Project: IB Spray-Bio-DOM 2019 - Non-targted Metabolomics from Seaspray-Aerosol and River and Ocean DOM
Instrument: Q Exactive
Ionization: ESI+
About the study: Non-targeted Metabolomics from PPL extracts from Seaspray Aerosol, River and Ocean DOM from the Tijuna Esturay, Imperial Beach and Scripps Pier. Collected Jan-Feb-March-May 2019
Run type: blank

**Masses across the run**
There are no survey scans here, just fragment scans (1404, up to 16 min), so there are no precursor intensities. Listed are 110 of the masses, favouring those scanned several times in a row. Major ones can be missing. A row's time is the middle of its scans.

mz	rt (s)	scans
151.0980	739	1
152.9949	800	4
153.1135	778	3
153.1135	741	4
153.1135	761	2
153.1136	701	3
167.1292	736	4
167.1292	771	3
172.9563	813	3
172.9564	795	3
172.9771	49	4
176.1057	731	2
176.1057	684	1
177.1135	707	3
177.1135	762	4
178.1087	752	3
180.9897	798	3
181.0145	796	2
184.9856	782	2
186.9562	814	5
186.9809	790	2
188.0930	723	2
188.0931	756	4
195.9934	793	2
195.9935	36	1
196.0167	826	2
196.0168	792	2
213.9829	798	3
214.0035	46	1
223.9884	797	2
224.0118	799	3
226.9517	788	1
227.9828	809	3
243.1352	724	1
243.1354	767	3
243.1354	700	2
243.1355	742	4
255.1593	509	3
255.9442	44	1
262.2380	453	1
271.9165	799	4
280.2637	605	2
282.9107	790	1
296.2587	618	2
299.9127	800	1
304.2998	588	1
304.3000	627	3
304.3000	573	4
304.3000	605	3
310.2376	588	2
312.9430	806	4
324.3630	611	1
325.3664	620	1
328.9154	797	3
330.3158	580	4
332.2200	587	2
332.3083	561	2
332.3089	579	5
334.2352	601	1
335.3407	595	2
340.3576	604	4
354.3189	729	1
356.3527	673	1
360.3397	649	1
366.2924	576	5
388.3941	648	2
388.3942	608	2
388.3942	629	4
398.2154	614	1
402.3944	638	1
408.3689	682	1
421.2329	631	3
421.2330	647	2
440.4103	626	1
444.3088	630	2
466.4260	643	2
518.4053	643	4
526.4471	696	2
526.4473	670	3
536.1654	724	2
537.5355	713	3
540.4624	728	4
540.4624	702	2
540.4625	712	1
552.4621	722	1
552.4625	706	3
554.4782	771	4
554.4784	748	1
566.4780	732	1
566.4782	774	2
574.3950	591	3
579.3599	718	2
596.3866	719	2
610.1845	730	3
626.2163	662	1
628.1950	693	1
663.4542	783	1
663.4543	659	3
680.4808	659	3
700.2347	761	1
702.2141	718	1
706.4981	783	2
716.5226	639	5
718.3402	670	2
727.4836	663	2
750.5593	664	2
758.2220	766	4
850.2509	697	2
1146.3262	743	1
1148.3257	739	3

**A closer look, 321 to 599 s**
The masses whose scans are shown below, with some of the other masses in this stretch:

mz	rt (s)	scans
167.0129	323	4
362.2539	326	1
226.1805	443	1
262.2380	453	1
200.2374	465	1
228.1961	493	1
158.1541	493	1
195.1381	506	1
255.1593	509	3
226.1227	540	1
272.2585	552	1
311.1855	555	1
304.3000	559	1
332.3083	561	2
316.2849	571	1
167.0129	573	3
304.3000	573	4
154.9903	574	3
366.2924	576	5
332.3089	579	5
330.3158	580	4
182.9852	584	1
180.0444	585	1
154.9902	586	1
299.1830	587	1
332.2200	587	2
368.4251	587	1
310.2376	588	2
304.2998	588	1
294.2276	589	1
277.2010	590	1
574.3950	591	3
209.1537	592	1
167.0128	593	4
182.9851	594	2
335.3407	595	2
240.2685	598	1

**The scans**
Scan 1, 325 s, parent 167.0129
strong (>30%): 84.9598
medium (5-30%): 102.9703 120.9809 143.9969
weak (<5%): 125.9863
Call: Reads as inorganic or metal-containing ion.

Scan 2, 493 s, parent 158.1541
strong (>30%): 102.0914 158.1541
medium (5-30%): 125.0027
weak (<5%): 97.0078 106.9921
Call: Precursor loses C4H8 to 102.0914. Likely formula C9H19NO ([M+H]+, ion C9H20NO+).

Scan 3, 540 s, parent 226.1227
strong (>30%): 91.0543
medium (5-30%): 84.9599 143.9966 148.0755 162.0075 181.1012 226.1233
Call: Ion formula probably C15H16NO+.

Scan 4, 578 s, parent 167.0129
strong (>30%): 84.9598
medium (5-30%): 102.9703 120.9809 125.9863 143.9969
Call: Reads as inorganic or metal-containing ion.

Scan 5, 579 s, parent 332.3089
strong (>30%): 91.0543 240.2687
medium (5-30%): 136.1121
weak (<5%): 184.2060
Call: Small ions: 91.0543 C7H7+. Formula: undetermined. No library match.

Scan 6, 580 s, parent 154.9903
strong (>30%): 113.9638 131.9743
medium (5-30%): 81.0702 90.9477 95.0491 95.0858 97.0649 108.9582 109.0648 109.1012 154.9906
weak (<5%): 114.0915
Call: Reads as iron adduct ion (FeC4H7N2O+).

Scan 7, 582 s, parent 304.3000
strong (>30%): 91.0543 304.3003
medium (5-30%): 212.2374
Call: Likely Benzododecinium, CCCCCCCCCCCC[N+](C)(C)Cc1ccccc1 or a close isomer (C21H38N, [M]+).

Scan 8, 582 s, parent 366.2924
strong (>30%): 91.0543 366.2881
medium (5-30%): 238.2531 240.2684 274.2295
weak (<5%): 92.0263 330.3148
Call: Small ions: 91.0543 C7H7+. Tentative formulas, best first: C23H41ClN+, score 0.12. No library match.

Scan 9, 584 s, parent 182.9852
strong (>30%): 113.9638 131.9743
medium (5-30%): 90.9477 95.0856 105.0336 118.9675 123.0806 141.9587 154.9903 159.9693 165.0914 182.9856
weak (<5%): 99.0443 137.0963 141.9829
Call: Reads as inorganic or metal-containing ion. A better scan would help confirm this.

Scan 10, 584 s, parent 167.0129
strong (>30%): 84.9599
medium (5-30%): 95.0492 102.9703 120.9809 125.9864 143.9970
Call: Reads as inorganic or metal-containing ion.

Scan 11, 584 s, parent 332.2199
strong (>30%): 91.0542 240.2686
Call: The ion is C18H31NNaO3+. Another ion of the same compound would help confirm this.

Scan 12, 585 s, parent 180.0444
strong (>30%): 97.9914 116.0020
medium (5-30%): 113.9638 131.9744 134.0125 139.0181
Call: Reads as calcium adduct ion (CaC6H10N3O+).

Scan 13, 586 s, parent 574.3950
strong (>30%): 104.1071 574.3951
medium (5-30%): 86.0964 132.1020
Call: Small ions: 132.1020 C6H14NO2+, 104.1071 C5H14NO+, 86.0964 C5H12N+. Tentative formulas, best first: C30H56NO9+, score 0.83. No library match.

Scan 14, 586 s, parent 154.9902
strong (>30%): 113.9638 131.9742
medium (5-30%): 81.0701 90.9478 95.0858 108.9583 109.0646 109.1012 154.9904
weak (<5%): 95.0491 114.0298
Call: Reads as iron adduct ion (FeC4H7N2O+).

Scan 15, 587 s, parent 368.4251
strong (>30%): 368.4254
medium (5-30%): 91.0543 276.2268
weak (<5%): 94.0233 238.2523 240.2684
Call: The ion is C25H54N+.

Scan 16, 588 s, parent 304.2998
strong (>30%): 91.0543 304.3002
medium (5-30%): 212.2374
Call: Likely formula C21H38N ([M]+, ion C21H38N+).

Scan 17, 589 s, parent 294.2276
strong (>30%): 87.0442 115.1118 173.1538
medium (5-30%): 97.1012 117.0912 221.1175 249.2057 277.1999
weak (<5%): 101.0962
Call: Likely formula C14H28O5 ([M+NH4]+, ion C14H32NO5+).
Candidates for C14H28O5 [M+NH4]+, with the chance of each: 2-[2-(2-butoxypropoxy)propoxy]propyl formate, CCCCOC(C)COC(C)COC(C)COC=O (0.09); CCCCOCC(C)OCC(C)OCC(C)OC=O (in silico) (0.07); CCCCOCCCOCCCOCCCOC=O (in silico) (0.03); 2-[2-(2-butan-2-yloxypropoxy)propoxy]propyl formate, CCC(C)OC(C)COC(C)COC(C)COC=O (0.03); not listed (0.78)

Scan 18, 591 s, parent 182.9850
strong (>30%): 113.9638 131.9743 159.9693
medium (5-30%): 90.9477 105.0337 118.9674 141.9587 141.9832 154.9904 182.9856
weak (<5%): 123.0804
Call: Reads as inorganic or metal-containing ion. A better scan would help confirm this.

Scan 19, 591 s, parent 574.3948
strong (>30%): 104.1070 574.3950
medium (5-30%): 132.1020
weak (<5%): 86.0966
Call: Small ions: 132.1020 C6H14NO2+, 104.1070 C5H14NO+. Tentative formulas, best first: C30H56NO9+, score 0.79. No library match.

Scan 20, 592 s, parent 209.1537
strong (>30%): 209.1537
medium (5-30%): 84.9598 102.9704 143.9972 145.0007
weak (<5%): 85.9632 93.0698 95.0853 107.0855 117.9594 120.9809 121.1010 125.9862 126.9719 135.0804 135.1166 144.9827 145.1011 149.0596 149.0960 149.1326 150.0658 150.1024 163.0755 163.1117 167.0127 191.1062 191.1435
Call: Precursor loses C2H6O to 163.1117. The ion is C13H21O2+. A better scan would help confirm this.

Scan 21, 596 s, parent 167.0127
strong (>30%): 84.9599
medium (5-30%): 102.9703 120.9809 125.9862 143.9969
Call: Reads as inorganic or metal-containing ion.

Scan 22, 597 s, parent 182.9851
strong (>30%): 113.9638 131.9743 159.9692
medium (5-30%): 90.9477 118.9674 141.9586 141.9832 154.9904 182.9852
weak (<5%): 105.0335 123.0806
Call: Reads as inorganic or metal-containing ion. A better scan would help confirm this.

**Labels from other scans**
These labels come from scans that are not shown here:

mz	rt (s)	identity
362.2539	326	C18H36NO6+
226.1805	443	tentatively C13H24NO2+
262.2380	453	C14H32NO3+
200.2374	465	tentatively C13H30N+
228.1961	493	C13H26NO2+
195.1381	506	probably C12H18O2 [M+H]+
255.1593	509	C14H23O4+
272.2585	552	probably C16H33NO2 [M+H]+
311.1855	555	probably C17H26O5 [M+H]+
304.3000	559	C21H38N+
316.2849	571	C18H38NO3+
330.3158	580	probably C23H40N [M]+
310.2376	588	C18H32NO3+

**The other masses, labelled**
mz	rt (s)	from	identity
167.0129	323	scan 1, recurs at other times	probably an inorganic or metal-containing ion (perhaps background, or a peak's tail)
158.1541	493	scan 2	probably C9H19NO [M+H]+
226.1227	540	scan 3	tentatively C15H16NO+
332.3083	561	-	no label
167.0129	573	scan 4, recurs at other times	probably an inorganic or metal-containing ion (perhaps background, or a peak's tail)
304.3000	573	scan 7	likely Benzododecinium or an isomer, C21H38N [M]+, usually a lab contaminant
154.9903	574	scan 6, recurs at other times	probably an iron adduct ion (perhaps background, or a peak's tail)
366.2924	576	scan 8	no label
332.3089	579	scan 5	no label
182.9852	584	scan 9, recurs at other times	probably an inorganic or metal-containing ion (perhaps background, or a peak's tail)
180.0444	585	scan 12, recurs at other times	probably a calcium adduct ion (perhaps background, or a peak's tail)
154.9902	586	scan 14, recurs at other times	probably an iron adduct ion (perhaps background, or a peak's tail)
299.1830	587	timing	probably [M+Na]+ of the molecule that gives 294.2276 (C14H28O5)
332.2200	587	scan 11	probably C18H31NNaO3+
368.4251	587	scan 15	probably C25H54N+
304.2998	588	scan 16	probably C21H38N [M]+
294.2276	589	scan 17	probably C14H28O5 [M+NH4]+
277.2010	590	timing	probably [M+H]+ of the molecule that gives 294.2276 (C14H28O5)
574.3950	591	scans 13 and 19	no label
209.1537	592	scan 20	probably C13H21O2+
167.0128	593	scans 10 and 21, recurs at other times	probably an inorganic or metal-containing ion (perhaps background, or a peak's tail)
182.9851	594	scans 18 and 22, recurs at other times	probably an inorganic or metal-containing ion (perhaps background, or a peak's tail)
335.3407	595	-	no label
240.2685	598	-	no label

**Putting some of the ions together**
- At 589 s, 3 masses probably come from one molecule, C14H28O5: 294.2276 [M+NH4]+, 277.2010 [M+H]+ and 299.1830 [M+Na]+.